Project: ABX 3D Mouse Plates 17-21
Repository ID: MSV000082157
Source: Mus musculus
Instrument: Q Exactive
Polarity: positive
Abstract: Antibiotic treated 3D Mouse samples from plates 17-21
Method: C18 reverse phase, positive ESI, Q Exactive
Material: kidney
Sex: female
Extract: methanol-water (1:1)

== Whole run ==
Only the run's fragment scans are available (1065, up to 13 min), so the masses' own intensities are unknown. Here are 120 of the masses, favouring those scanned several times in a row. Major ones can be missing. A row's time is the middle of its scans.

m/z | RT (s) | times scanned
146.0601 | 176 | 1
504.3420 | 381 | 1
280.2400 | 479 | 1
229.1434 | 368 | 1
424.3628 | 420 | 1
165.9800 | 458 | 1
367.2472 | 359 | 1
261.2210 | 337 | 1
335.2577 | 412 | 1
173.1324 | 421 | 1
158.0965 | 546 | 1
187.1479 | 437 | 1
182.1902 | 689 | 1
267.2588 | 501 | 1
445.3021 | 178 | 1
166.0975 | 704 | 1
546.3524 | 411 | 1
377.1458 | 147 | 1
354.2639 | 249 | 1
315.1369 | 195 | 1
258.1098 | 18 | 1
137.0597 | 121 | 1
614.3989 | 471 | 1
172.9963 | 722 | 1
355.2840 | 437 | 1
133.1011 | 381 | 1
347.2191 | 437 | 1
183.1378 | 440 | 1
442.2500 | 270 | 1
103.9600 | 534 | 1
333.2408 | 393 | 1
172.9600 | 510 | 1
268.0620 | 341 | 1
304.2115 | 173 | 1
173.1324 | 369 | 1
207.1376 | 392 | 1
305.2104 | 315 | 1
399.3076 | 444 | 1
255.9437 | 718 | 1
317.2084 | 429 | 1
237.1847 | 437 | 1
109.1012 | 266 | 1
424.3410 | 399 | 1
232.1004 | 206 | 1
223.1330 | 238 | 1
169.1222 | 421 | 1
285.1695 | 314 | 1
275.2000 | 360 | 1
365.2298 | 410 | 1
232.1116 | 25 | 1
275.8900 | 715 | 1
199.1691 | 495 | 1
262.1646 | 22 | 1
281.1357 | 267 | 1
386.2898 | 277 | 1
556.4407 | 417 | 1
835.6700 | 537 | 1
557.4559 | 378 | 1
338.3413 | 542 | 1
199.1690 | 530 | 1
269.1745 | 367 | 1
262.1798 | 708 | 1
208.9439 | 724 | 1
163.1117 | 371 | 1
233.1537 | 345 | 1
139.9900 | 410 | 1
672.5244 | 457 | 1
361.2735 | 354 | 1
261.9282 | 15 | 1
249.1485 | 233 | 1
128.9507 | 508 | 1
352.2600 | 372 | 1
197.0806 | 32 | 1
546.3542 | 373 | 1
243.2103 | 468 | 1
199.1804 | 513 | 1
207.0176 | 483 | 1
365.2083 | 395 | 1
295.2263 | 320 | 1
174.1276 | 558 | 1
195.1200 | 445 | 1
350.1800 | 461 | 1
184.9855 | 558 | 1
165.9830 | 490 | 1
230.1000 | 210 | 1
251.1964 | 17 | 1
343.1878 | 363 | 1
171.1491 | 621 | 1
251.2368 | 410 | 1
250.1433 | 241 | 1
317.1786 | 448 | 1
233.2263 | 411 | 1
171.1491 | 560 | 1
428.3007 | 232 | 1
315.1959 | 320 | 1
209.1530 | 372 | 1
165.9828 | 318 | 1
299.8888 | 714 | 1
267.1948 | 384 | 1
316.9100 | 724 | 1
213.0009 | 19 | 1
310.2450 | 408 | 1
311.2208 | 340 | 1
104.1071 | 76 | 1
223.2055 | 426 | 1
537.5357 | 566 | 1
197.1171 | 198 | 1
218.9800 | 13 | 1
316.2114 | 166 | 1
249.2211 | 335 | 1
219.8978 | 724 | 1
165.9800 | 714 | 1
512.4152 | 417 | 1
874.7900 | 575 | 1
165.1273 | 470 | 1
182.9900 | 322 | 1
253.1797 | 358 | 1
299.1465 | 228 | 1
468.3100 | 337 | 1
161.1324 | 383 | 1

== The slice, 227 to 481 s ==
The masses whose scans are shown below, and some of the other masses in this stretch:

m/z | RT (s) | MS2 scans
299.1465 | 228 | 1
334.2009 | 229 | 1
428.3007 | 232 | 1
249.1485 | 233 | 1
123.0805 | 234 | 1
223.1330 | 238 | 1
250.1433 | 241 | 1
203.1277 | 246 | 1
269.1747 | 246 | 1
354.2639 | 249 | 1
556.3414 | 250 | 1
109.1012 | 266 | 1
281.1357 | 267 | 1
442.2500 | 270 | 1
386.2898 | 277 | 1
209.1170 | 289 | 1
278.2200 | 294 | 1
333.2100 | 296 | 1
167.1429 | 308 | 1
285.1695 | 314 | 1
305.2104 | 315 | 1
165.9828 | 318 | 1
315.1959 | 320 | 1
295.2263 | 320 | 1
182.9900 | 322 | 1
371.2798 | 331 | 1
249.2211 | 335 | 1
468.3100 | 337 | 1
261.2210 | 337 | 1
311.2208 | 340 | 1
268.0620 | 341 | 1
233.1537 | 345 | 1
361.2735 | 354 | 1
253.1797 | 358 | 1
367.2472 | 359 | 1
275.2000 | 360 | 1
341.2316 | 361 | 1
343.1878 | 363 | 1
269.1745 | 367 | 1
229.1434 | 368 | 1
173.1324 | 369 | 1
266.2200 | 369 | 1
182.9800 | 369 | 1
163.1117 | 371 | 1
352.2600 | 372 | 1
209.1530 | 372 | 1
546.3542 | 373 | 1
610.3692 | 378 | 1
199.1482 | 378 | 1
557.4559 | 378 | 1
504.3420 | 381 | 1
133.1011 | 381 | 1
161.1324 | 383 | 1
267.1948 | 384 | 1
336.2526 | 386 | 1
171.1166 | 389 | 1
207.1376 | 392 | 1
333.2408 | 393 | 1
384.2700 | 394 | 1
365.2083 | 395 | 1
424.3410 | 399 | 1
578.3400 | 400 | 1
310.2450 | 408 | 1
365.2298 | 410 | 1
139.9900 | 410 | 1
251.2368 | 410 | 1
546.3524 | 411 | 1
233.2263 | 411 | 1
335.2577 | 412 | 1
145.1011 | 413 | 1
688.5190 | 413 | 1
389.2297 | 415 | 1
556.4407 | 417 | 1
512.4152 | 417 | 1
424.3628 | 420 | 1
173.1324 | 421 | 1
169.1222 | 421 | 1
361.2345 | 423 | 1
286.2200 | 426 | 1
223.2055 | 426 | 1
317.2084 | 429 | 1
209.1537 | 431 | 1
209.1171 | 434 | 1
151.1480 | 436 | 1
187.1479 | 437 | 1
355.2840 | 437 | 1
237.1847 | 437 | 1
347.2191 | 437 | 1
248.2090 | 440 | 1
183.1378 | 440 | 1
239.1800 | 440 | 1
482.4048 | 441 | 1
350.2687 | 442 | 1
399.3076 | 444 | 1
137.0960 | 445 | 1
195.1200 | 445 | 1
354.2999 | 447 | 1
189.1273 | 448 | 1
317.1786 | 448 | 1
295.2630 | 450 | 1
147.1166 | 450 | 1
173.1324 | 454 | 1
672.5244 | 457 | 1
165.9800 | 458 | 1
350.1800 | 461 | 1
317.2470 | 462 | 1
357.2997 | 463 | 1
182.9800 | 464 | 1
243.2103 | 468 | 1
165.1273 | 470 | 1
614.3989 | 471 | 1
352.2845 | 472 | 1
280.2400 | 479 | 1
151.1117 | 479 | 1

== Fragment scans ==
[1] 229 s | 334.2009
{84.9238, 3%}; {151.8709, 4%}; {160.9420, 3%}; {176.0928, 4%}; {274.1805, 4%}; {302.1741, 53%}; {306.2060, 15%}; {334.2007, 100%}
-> Likely formula C19H27NO4 ([M+H]+, ion C19H28NO4+). Confidence 0.77.
Candidates, with the chance of each: COC(=O)C1(CCCc2ccccc2)CCN(CCC(=O)O)CC1 as [M+H]+ 0.09; Stemonidine, COC1CCCN2C(C3CC(C)C(=O)O3)CCC2C12CC(C)C(=O)O2 as [M+H-H2O]+ 0.05; not listed 0.86
Peaks: m/z 274.1805 C17H24NO2+ loss of C2H4O2; m/z 302.1741 C18H24NO3+ loss of CH4O; m/z 306.2060 C18H28NO3+ loss of CO; m/z 334.2007 precursor

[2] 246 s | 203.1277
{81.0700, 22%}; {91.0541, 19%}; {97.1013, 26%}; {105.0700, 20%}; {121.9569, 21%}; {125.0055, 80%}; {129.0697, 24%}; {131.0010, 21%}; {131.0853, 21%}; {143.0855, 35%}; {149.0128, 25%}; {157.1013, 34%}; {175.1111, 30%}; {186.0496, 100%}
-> Tentative composition C10H19O4+. This scan alone may not settle the call.

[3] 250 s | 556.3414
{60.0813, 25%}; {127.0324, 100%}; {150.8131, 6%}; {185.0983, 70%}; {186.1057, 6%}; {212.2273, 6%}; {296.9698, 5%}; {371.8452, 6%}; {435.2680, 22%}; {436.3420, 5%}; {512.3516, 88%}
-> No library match. No formula scored well. Precursor loses CO2 to 512.3516. By mass alone: 60.0813 C3H10N+.

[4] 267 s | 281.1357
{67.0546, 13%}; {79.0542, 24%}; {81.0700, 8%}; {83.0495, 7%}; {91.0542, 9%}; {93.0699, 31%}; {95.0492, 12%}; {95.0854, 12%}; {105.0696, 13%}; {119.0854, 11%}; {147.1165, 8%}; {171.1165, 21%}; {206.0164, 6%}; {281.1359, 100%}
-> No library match. Ranked ion formulas (unconfirmed): C19H21S+ 0.38; C13H22NaO5+ 0.12. By mass alone: 171.1165 C13H15+, 119.0854 C9H11+, 105.0696 C8H9+, 95.0854 C7H11+, 95.0492 C6H7O+, 93.0699 C7H9+, 91.0542 C7H7+, 83.0495 C5H7O+, 81.0700 C6H9+, 79.0542 C6H7+, 67.0546 C5H7+. Possible markers: 91.0542 (benzyl or tropylium).

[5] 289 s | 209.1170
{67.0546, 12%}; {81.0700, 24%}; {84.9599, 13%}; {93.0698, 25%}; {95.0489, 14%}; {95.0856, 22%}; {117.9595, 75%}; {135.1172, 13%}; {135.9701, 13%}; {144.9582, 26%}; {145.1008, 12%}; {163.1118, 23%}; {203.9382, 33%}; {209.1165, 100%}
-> Composition C12H17O3+; not identified further. Confidence 0.97.
Peaks: m/z 67.0546 C5H7+ loss of C7H10O3; m/z 81.0700 C6H9+ loss of C6H8O3; m/z 93.0698 C7H9+ loss of C5H8O3; m/z 95.0489 C6H7O+ loss of C6H10O2; m/z 95.0856 C7H11+ loss of C5H6O3; m/z 135.1172 C10H15+ loss of C2H2O3; m/z 145.1008 C11H13+ loss of CH2O2 + H2O; m/z 163.1118 C11H15O+ loss of CH2O2; m/z 209.1165 precursor

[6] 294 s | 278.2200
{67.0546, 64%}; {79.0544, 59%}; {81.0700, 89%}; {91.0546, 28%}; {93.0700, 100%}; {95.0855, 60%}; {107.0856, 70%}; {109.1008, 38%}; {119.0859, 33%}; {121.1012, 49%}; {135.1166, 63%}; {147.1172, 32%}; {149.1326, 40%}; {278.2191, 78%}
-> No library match. Ranked ion formulas (unconfirmed): C14H29N3NaO+ 0.09. By mass alone: 109.1008 C8H13+, 95.0855 C7H11+, 81.0700 C6H9+, 67.0546 C5H7+.

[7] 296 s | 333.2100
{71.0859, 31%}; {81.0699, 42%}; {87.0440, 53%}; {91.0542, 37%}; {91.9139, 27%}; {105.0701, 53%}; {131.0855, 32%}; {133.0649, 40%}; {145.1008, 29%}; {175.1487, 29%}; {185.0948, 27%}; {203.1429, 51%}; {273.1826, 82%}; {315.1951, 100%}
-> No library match. No formula scored well. By mass alone: 145.1008 C11H13+, 131.0855 C10H11+, 105.0701 C8H9+, 91.0542 C7H7+, 87.0440 C4H7O2+, 81.0699 C6H9+, 71.0859 C5H11+. Possible markers: 91.0542 (benzyl or tropylium).

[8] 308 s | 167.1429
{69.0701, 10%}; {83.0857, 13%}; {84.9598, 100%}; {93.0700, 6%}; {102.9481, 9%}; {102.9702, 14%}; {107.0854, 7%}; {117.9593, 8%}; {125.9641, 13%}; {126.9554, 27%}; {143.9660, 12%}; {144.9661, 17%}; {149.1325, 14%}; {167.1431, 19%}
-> Composition C11H19O+; not identified further. Some main peaks are unassigned, so the spectrum may be mixed.

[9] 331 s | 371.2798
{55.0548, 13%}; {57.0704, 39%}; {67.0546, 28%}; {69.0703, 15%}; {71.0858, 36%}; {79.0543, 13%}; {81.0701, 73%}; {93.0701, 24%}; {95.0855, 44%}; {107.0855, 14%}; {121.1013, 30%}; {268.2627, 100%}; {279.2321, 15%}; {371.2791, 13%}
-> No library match. Ranked ion formulas (unconfirmed): C22H35N4O+ 0.33. By mass alone: 121.1013 C9H13+, 107.0855 C8H11+, 95.0855 C7H11+, 93.0701 C7H9+, 81.0701 C6H9+, 79.0543 C6H7+, 71.0858 C5H11+, 69.0703 C5H9+, 67.0546 C5H7+, 57.0704 C4H9+, 55.0548 C4H7+.

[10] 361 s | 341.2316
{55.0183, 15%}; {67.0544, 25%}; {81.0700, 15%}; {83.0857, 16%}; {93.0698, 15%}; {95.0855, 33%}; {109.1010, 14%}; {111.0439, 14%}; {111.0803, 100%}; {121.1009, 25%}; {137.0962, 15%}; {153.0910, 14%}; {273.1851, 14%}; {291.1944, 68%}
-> Likely formula C19H32O5 ([M+H]+, ion C19H33O5+). Confidence 0.89.
Peaks: m/z 55.0183 C3H3O+; m/z 67.0544 C5H7+; m/z 81.0700 C6H9+; m/z 83.0857 C6H11+; m/z 93.0698 C7H9+; m/z 95.0855 C7H11+; m/z 109.1010 C8H13+; m/z 111.0439 C6H7O2+; m/z 111.0803 C7H11O+; m/z 121.1009 C9H13+; m/z 137.0962 C9H13O+; m/z 153.0910 C9H13O2+ loss of C10H20O3; m/z 273.1851 C18H25O2+; m/z 291.1944 C18H27O3+

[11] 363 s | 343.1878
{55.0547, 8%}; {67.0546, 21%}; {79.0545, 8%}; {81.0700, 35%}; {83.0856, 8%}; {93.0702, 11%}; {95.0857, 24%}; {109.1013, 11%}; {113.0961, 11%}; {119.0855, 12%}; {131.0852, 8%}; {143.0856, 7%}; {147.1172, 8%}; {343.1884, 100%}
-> Tentative composition C19H28NaO4+. Confidence 0.66.
Peaks: m/z 55.0547 C4H7+; m/z 67.0546 C5H7+; m/z 79.0545 C6H7+; m/z 81.0700 C6H9+; m/z 83.0856 C6H11+; m/z 93.0702 C7H9+; m/z 95.0857 C7H11+; m/z 109.1013 C8H13+; m/z 113.0961 C7H13O+; m/z 119.0855 C9H11+; m/z 131.0852 C10H11+; m/z 143.0856 C11H11+; m/z 147.1172 C11H15+ loss of C8H13NaO4; m/z 343.1884 precursor

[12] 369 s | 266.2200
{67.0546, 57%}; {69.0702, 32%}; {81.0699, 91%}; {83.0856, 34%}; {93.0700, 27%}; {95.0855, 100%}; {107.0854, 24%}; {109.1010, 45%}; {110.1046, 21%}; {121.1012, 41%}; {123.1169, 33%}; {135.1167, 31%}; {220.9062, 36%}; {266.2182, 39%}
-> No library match. No formula scored well. By mass alone: 83.0856 C6H11+, 69.0702 C5H9+.

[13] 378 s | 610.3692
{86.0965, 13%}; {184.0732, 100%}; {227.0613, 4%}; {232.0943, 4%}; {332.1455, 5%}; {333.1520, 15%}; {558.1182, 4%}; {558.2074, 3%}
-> Probably PC 21:1;O2, C29H56NO10P, as [M+H]+. Confidence 0.72.
Peaks: m/z 86.0965 C5H12N+; m/z 184.0732 C5H15NO4P+; m/z 332.1455 C11H27NO8P+

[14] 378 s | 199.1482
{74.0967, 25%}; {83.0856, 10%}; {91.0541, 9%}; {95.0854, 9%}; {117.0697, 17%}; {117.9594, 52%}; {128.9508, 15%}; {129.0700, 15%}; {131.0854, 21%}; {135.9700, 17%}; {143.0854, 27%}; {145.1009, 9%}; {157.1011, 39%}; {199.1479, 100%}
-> Composition C15H19+; not identified further. This scan alone may not settle the call. Confidence 0.96.
Peaks: m/z 83.0856 C6H11+ loss of C9H8; m/z 91.0541 C7H7+ loss of C8H12; m/z 95.0854 C7H11+ loss of C8H8; m/z 117.0697 C9H9+ loss of C6H10; m/z 129.0700 C10H9+ loss of C5H10; m/z 131.0854 C10H11+ loss of C5H8; m/z 143.0854 C11H11+ loss of C4H8; m/z 145.1009 C11H13+ loss of C4H6; m/z 157.1011 C12H13+ loss of C3H6; m/z 199.1479 precursor

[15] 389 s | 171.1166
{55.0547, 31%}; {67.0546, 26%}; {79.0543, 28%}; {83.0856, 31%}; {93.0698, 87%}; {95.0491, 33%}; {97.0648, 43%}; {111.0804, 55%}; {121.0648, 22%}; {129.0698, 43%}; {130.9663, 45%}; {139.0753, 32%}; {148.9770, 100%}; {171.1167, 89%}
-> Tentative composition C13H15+. May be an in-source fragment. Some main peaks are unassigned, so the spectrum may be mixed.

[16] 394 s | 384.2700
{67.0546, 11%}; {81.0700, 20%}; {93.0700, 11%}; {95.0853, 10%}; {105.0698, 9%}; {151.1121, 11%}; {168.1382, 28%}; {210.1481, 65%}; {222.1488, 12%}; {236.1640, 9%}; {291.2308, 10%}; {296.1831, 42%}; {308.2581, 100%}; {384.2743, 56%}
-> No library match. No formula scored well. By mass alone: 168.1382 C10H18NO+, 151.1121 C10H15O+, 105.0698 C8H9+, 95.0853 C7H11+, 93.0700 C7H9+, 81.0700 C6H9+, 67.0546 C5H7+.

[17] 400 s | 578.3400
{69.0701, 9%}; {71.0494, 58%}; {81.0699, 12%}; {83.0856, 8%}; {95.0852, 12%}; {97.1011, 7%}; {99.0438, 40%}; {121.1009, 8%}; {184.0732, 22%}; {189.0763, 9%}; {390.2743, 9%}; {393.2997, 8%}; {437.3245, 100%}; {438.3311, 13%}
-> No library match. No formula scored well. By mass alone: 121.1009 C9H13+, 99.0438 C5H7O2+, 97.1011 C7H13+, 95.0852 C7H11+, 83.0856 C6H11+, 81.0699 C6H9+, 71.0494 C4H7O+, 69.0701 C5H9+.

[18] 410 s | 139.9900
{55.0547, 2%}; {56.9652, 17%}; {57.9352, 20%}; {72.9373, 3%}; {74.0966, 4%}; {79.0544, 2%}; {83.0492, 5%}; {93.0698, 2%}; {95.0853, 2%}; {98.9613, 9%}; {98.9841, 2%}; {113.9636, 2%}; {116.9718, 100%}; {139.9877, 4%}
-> Reads as inorganic or metal-containing ion. Confidence 0.80.

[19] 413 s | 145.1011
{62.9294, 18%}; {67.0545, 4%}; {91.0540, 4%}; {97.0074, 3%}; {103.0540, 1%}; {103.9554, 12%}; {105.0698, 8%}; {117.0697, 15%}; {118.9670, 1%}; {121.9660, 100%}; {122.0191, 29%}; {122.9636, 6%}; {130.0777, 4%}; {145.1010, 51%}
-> Tentative composition C11H13+. May be an in-source fragment. Some main peaks are unassigned, so the spectrum may be mixed.

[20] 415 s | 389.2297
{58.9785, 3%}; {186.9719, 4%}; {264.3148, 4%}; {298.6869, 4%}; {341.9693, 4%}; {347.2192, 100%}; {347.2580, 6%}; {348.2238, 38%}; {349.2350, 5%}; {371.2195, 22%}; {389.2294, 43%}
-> Tentative composition C21H34NaO5+. Confidence 0.60.
Candidates for C21H34O5 [M+Na]+, with the chance of each: 4-hydroxy-6-(16-hydroxy-2-oxohexadecyl)pyran-2-one, O=C(CCCCCCCCCCCCCCO)Cc1cc(O)cc(=O)o1 0.11; not listed 0.89
Peaks: m/z 347.2192 C19H32NaO4+ loss of C2H2O; m/z 371.2195 C21H32NaO4+ loss of H2O; m/z 389.2294 precursor

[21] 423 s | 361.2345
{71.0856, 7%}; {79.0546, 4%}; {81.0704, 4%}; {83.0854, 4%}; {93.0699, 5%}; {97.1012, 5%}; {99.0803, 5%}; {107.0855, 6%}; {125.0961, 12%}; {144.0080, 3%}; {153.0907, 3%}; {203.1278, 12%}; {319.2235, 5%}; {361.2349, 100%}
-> Tentative composition C20H34NaO4+. Confidence 0.78.
Peaks: m/z 71.0856 C5H11+; m/z 79.0546 C6H7+; m/z 81.0704 C6H9+; m/z 83.0854 C6H11+; m/z 93.0699 C7H9+; m/z 97.1012 C7H13+; m/z 99.0803 C6H11O+; m/z 107.0855 C8H11+; m/z 125.0961 C8H13O+; m/z 153.0907 C9H13O2+; m/z 203.1278 C10H19O4+ loss of C10H15Na; m/z 319.2235 C18H32NaO3+ loss of C2H2O; m/z 361.2349 precursor

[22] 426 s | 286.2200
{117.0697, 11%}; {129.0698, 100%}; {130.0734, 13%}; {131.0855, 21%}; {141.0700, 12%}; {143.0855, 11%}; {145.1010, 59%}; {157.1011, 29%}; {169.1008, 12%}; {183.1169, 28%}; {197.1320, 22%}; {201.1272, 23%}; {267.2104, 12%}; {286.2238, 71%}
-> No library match. Ranked ion formulas (unconfirmed): C16H32NOS+ 0.23.

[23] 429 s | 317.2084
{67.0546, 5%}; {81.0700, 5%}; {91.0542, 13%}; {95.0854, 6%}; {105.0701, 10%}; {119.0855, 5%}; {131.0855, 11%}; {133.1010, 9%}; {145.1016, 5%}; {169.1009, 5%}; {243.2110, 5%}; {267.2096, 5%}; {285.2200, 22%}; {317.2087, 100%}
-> Tentative composition C18H30NaO3+. Another ion of the same compound would help confirm this. Confidence 0.69.
Peaks: m/z 67.0546 C5H7+; m/z 81.0700 C6H9+; m/z 91.0542 C7H7+; m/z 95.0854 C7H11+; m/z 105.0701 C8H9+; m/z 119.0855 C9H11+ loss of C9H19NaO3; m/z 131.0855 C10H11+; m/z 133.1010 C10H13+ loss of C8H17NaO3; m/z 145.1016 C11H13+; m/z 169.1009 C13H13+; m/z 243.2110 C18H27+; m/z 317.2087 precursor

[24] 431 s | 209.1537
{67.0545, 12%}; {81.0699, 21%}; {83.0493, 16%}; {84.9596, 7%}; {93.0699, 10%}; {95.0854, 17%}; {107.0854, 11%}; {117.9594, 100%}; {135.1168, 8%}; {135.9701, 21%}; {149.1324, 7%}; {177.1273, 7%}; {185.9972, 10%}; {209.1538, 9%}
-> Tentative composition C13H21O2+. Some main peaks are unassigned, so the spectrum may be mixed.

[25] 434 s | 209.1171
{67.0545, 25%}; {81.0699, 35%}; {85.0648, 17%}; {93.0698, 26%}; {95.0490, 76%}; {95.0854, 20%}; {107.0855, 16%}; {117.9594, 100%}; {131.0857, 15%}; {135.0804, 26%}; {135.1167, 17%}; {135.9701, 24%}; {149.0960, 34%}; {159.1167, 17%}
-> Composition C12H17O3+; not identified further. Confidence 0.98.
Peaks: m/z 67.0545 C5H7+ loss of C7H10O3; m/z 81.0699 C6H9+ loss of C6H8O3; m/z 85.0648 C5H9O+ loss of C7H8O2; m/z 93.0698 C7H9+ loss of C5H8O3; m/z 95.0490 C6H7O+ loss of C6H10O2; m/z 95.0854 C7H11+ loss of C5H6O3; m/z 107.0855 C8H11+ loss of C4H6O3; m/z 131.0857 C10H11+ loss of C2H6O3; m/z 135.0804 C9H11O+ loss of C3H6O2; m/z 135.1167 C10H15+ loss of C2H2O3; m/z 149.0960 C10H13O+ loss of C2H4O2

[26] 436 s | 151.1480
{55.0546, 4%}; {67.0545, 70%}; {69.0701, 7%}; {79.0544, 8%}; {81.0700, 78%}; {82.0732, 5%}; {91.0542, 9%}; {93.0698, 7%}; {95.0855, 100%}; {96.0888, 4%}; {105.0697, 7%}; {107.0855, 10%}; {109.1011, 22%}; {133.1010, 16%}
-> Composition C11H19+; not identified further. Confidence 1.00.
Peaks: m/z 55.0546 C4H7+ loss of C7H12; m/z 67.0545 C5H7+ loss of C6H12; m/z 69.0701 C5H9+ loss of C6H10; m/z 79.0544 C6H7+ loss of C5H12; m/z 81.0700 C6H9+ loss of C5H10; m/z 93.0698 C7H9+ loss of C4H10; m/z 95.0855 C7H11+ loss of C4H8; m/z 107.0855 C8H11+ loss of C3H8; m/z 109.1011 C8H13+ loss of C3H6

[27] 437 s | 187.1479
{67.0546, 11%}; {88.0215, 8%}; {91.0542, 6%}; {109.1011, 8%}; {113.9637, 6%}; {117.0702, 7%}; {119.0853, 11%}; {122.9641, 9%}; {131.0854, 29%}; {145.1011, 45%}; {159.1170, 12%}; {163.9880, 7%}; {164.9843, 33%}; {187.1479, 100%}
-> Composition C14H19+; not identified further. May be an in-source fragment. Confidence 0.94.
Peaks: m/z 67.0546 C5H7+ loss of C9H12; m/z 91.0542 C7H7+ loss of C7H12; m/z 109.1011 C8H13+ loss of C6H6; m/z 117.0702 C9H9+ loss of C5H10; m/z 119.0853 C9H11+ loss of C5H8; m/z 131.0854 C10H11+ loss of C4H8; m/z 145.1011 C11H13+ loss of C3H6; m/z 159.1170 C12H15+ loss of C2H4; m/z 187.1479 precursor

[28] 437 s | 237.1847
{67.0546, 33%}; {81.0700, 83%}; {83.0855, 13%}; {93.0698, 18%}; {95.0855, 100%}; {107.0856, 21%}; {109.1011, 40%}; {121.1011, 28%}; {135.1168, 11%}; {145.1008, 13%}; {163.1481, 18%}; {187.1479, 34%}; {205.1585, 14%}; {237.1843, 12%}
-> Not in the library, but it fragments like FA 18:3 methyl ester offset by -56.0626 = -C4H8. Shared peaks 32, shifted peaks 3. Ion C15H25O2+, neutral C15H24O2. Probably C4H8 fewer (shorter chain); the site is not known. The link is tentative.
Peaks: m/z 67.0546 C5H7+ loss of C10H18O2; m/z 81.0700 C6H9+ loss of C9H16O2; m/z 83.0855 C6H11+ loss of C9H14O2; m/z 93.0698 C7H9+ loss of C8H16O2; m/z 95.0855 C7H11+ loss of C8H14O2; m/z 107.0856 C8H11+ loss of C7H14O2; m/z 109.1011 C8H13+ loss of C7H12O2; m/z 121.1011 C9H13+ loss of C6H12O2; m/z 135.1168 C10H15+ loss of C5H10O2; m/z 163.1481 C12H19+ loss of C3H6O2; m/z 187.1479 C14H19+; m/z 205.1585 C14H21O+ loss of CH4O; m/z 237.1843 precursor

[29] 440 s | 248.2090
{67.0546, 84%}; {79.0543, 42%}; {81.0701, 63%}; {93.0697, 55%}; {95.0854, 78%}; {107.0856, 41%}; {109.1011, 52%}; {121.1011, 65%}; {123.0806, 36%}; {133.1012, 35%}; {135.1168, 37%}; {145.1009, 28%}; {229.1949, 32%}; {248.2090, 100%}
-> Tentative composition C17H27O+. The selected precursor is its M+1 isotope peak. Confidence 0.58.

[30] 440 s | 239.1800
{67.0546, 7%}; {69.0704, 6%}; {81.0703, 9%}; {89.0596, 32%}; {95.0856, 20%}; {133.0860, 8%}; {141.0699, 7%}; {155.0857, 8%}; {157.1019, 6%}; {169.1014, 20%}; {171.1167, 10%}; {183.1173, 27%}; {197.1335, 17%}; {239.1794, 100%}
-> Composition C18H23+; not identified further. Confidence 1.00.
Candidates for C18H24O [M+H-H2O]+, with the chance of each: CC12CCCC1c1ccc3c(c1CC2)CCC(O)C3 0.08; CC12CCc3c(ccc4c3CCCC4)C1CCC2O 0.08; not listed 0.84
Peaks: m/z 67.0546 C5H7+ loss of C13H16; m/z 69.0704 C5H9+ loss of C13H14; m/z 81.0703 C6H9+ loss of C12H14; m/z 95.0856 C7H11+ loss of C11H12; m/z 141.0699 C11H9+ loss of C7H14; m/z 155.0857 C12H11+ loss of C6H12; m/z 157.1019 C12H13+ loss of C6H10; m/z 169.1014 C13H13+ loss of C5H10; m/z 171.1167 C13H15+ loss of C5H8; m/z 183.1173 C14H15+ loss of C4H8; m/z 239.1794 precursor

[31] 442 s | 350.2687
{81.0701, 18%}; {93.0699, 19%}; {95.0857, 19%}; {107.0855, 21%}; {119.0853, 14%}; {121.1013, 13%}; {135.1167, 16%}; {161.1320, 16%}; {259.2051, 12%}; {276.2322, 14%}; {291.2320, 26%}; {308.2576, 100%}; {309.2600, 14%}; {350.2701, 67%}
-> Composition C21H36NO3+; not identified further. Confidence 1.00.
Peaks: m/z 81.0701 C6H9+; m/z 93.0699 C7H9+; m/z 95.0857 C7H11+; m/z 107.0855 C8H11+; m/z 119.0853 C9H11+; m/z 121.1013 C9H13+; m/z 135.1167 C10H15+; m/z 161.1320 C12H17+ loss of C9H19NO3; m/z 259.2051 C18H27O+ loss of C3H9NO2; m/z 276.2322 C18H30NO+ loss of C3H6O2; m/z 291.2320 C19H31O2+ loss of C2H5NO; m/z 308.2576 C19H34NO2+ loss of C2H2O; m/z 350.2701 precursor

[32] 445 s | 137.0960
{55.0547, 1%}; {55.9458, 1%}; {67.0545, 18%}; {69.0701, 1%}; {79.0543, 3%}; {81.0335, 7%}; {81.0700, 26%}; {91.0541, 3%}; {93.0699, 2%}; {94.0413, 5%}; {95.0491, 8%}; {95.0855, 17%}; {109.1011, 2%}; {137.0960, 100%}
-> Composition C9H13O+; not identified further. Confidence 1.00.
Peaks: m/z 67.0545 C5H7+ loss of C4H6O; m/z 79.0543 C6H7+ loss of C3H6O; m/z 81.0335 C5H5O+ loss of C4H8; m/z 81.0700 C6H9+ loss of C3H4O; m/z 91.0541 C7H7+ loss of C2H6O; m/z 93.0699 C7H9+ loss of C2H4O; m/z 94.0413 C6H6O+•; m/z 95.0491 C6H7O+ loss of C3H6; m/z 95.0855 C7H11+ loss of C2H2O; m/z 109.1011 C8H13+ loss of CO; m/z 137.0960 precursor

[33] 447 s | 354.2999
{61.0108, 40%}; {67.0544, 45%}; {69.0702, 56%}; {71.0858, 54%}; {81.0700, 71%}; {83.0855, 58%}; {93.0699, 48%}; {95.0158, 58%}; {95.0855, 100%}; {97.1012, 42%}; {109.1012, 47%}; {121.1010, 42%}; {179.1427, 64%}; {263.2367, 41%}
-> Composition C21H40NO3+; not identified further. Confidence 1.00.
Peaks: m/z 67.0544 C5H7+; m/z 69.0702 C5H9+; m/z 71.0858 C5H11+; m/z 81.0700 C6H9+; m/z 83.0855 C6H11+; m/z 93.0699 C7H9+; m/z 95.0855 C7H11+; m/z 97.1012 C7H13+; m/z 109.1012 C8H13+; m/z 121.1010 C9H13+; m/z 179.1427 C12H19O+ loss of C9H21NO2; m/z 263.2367 C18H31O+ loss of C3H9NO2

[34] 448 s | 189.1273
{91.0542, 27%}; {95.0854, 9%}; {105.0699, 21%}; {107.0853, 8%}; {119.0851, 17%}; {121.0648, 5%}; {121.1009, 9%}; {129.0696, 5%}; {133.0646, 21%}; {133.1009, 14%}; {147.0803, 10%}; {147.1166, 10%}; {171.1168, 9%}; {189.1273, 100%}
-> Composition C13H17O+; not identified further. Confidence 1.00.
Peaks: m/z 91.0542 C7H7+ loss of C6H10O; m/z 95.0854 C7H11+ loss of C6H6O; m/z 105.0699 C8H9+ loss of C5H8O; m/z 107.0853 C8H11+ loss of C5H6O; m/z 119.0851 C9H11+ loss of C4H6O; m/z 121.0648 C8H9O+ loss of C5H8; m/z 121.1009 C9H13+ loss of C4H4O; m/z 129.0696 C10H9+ loss of C3H8O; m/z 133.0646 C9H9O+ loss of C4H8; m/z 133.1009 C10H13+ loss of C3H4O; m/z 147.0803 C10H11O+ loss of C3H6; m/z 147.1166 C11H15+ loss of C2H2O; m/z 171.1168 C13H15+ loss of H2O; m/z 189.1273 precursor

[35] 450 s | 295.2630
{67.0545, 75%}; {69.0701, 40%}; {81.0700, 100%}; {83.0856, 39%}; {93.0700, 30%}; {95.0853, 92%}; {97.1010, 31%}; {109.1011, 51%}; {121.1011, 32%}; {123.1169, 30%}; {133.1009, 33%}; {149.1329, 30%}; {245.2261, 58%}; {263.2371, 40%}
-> Composition C19H35O2+; not identified further. Confidence 1.00.
Peaks: m/z 67.0545 C5H7+; m/z 69.0701 C5H9+; m/z 81.0700 C6H9+; m/z 83.0856 C6H11+; m/z 93.0700 C7H9+; m/z 95.0853 C7H11+; m/z 97.1010 C7H13+ loss of C12H22O2; m/z 109.1011 C8H13+ loss of C11H22O2; m/z 121.1011 C9H13+ loss of C10H22O2; m/z 123.1169 C9H15+ loss of C10H20O2; m/z 133.1009 C10H13+; m/z 149.1329 C11H17+ loss of C8H18O2; m/z 245.2261 C18H29+; m/z 263.2371 C18H31O+ loss of CH4O

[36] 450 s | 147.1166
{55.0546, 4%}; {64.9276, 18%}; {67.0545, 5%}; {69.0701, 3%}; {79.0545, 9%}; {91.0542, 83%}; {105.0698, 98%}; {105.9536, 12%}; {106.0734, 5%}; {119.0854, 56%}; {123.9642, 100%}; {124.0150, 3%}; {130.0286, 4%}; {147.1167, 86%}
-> Tentative composition C11H15+. Confidence 0.89.
Peaks: m/z 55.0546 C4H7+ loss of C7H8; m/z 67.0545 C5H7+ loss of C6H8; m/z 79.0545 C6H7+ loss of C5H8; m/z 91.0542 C7H7+ loss of C4H8; m/z 105.0698 C8H9+ loss of C3H6; m/z 119.0854 C9H11+ loss of C2H4; m/z 147.1167 precursor

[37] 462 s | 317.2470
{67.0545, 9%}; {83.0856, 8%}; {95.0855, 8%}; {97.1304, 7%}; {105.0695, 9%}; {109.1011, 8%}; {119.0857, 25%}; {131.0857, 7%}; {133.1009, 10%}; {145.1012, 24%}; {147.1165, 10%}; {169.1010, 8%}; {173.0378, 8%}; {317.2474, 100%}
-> A weak lead: FA 20:4;O methyl ester, C21H34O3, [M+H-H2O]+. Confidence 0.57.
Peaks: m/z 67.0545 C5H7+; m/z 83.0856 C6H11+; m/z 95.0855 C7H11+; m/z 105.0695 C8H9+; m/z 109.1011 C8H13+; m/z 119.0857 C9H11+ loss of C12H22O2; m/z 131.0857 C10H11+ loss of C11H22O2; m/z 133.1009 C10H13+ loss of C11H20O2; m/z 145.1012 C11H13+ loss of C10H20O2; m/z 147.1165 C11H15+ loss of C10H18O2; m/z 169.1010 C13H13+; m/z 317.2474 precursor

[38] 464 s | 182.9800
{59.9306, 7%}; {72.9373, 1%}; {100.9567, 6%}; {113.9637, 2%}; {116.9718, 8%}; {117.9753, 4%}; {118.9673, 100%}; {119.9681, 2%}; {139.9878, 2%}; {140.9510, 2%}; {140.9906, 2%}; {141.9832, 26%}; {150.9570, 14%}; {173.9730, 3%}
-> Reads as inorganic or metal-containing ion. Confidence 0.80.

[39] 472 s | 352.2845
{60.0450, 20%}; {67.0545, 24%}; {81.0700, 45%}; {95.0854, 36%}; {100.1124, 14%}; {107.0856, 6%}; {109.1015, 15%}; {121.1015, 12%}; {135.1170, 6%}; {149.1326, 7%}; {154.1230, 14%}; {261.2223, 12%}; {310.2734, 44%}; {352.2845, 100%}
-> Composition C21H38NO3+; not identified further. Confidence 0.99.
Peaks: m/z 60.0450 C2H6NO+; m/z 67.0545 C5H7+; m/z 81.0700 C6H9+; m/z 95.0854 C7H11+; m/z 100.1124 C6H14N+; m/z 107.0856 C8H11+; m/z 109.1015 C8H13+; m/z 121.1015 C9H13+; m/z 135.1170 C10H15+; m/z 149.1326 C11H17+; m/z 154.1230 C9H16NO+ loss of C12H22O2; m/z 310.2734 C19H36NO2+ loss of C2H2O; m/z 352.2845 precursor

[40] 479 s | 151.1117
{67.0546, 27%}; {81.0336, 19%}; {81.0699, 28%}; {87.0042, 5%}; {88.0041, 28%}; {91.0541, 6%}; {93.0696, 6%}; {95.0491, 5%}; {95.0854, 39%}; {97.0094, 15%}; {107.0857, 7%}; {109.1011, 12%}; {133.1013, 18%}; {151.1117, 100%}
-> Composition C10H15O+; not identified further. Confidence 1.00.
Candidates for C10H16O2 [M+H-H2O]+, with the chance of each: (5-pentylfuran-2-yl)methanol, CCCCCc1ccc(CO)o1 0.05; not listed 0.95
Peaks: m/z 67.0546 C5H7+ loss of C5H8O; m/z 81.0336 C5H5O+ loss of C5H10; m/z 81.0699 C6H9+ loss of C4H6O; m/z 91.0541 C7H7+ loss of C3H8O; m/z 93.0696 C7H9+ loss of C3H6O; m/z 95.0491 C6H7O+ loss of C4H8; m/z 95.0854 C7H11+ loss of C3H4O; m/z 107.0857 C8H11+ loss of C2H4O; m/z 109.1011 C8H13+ loss of C2H2O; m/z 133.1013 C10H13+ loss of H2O; m/z 151.1117 precursor

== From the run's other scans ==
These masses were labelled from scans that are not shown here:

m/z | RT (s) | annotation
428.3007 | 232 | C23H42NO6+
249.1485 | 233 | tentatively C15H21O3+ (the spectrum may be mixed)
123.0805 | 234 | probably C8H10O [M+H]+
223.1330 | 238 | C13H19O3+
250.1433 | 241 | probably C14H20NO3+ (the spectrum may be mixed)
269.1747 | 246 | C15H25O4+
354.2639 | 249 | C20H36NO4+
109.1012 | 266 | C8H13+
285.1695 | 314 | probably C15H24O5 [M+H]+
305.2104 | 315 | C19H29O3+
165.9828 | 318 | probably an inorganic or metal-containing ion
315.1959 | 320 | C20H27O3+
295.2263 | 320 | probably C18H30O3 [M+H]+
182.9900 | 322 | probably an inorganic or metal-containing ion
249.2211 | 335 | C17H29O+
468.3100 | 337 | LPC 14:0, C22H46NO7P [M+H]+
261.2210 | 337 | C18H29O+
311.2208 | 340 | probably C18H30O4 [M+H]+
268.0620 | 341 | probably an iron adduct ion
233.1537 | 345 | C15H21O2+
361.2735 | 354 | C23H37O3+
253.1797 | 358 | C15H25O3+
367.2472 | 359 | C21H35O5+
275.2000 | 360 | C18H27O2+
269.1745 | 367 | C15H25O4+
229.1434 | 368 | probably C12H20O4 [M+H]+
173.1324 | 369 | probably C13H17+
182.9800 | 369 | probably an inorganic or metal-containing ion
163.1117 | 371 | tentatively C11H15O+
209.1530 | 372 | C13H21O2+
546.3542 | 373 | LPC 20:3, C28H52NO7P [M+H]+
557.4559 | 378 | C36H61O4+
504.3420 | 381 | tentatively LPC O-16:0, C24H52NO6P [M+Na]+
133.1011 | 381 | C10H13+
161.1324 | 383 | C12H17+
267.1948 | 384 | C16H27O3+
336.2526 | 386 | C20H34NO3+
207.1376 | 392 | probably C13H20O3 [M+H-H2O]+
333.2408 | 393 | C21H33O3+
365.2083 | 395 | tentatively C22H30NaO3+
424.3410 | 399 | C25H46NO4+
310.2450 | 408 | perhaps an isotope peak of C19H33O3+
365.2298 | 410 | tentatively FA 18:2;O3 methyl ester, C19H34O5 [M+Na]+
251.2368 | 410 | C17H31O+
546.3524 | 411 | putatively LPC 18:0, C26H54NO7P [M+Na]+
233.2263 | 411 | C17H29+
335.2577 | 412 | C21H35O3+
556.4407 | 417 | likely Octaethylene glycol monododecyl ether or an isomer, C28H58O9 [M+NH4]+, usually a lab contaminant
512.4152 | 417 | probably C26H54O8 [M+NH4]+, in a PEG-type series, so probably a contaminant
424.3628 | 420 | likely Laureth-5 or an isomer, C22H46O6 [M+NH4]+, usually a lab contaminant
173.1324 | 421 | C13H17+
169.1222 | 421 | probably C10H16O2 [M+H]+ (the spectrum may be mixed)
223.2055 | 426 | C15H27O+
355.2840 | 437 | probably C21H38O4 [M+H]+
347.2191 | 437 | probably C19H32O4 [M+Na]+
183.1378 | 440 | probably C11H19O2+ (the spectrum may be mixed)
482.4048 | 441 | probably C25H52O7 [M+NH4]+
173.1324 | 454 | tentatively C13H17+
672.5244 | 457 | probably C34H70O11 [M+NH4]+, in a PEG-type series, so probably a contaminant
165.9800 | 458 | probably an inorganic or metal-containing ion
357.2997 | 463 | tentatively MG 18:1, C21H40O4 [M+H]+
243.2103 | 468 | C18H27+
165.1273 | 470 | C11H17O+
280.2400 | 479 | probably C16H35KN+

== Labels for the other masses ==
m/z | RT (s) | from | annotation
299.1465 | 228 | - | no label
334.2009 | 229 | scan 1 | probably C19H27NO4 [M+H]+
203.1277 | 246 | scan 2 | tentatively C10H19O4+
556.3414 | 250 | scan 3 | no label
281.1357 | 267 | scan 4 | no label
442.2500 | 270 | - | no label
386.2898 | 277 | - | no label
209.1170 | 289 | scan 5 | C12H17O3+
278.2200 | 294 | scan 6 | no label
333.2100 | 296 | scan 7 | no label
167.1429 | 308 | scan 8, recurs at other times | probably C11H19O+ (the spectrum may be mixed) (perhaps background, or a peak's tail)
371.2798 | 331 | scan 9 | no label
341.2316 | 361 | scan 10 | probably C19H32O5 [M+H]+
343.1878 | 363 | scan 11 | tentatively C19H28NaO4+
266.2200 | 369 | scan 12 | no label
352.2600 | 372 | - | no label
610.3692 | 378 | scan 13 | likely PC 21:1;O2, C29H56NO10P [M+H]+
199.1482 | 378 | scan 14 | probably C15H19+
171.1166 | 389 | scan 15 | tentatively C13H15+ (the spectrum may be mixed)
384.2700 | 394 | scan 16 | no label
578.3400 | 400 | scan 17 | no label
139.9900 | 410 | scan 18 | probably an inorganic or metal-containing ion
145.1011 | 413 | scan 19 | tentatively C11H13+ (the spectrum may be mixed)
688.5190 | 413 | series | likely an ethoxylated polymer, in a series with steps of C2H4O
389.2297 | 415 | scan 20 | tentatively C21H34NaO5+
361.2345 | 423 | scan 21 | tentatively C20H34NaO4+
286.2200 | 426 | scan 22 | no label
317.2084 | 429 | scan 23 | tentatively C18H30NaO3+
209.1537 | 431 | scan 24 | tentatively C13H21O2+ (the spectrum may be mixed)
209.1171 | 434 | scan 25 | C12H17O3+
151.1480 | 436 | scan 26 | C11H19+
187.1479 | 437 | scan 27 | probably C14H19+
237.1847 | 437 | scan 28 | C15H25O2+
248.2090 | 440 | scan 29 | perhaps an isotope peak of C17H27O+
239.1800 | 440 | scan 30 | C18H23+
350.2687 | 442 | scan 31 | C21H36NO3+
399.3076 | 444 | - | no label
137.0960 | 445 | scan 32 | C9H13O+
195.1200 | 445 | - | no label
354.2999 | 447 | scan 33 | C21H40NO3+
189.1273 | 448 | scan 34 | C13H17O+
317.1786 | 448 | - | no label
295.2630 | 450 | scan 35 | C19H35O2+
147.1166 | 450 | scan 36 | tentatively C11H15+
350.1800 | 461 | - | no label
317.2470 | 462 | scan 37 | tentatively FA 20:4;O methyl ester, C21H34O3 [M+H-H2O]+
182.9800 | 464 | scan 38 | probably an inorganic or metal-containing ion
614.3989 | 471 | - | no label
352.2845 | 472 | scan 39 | C21H38NO3+
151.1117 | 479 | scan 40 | C10H15O+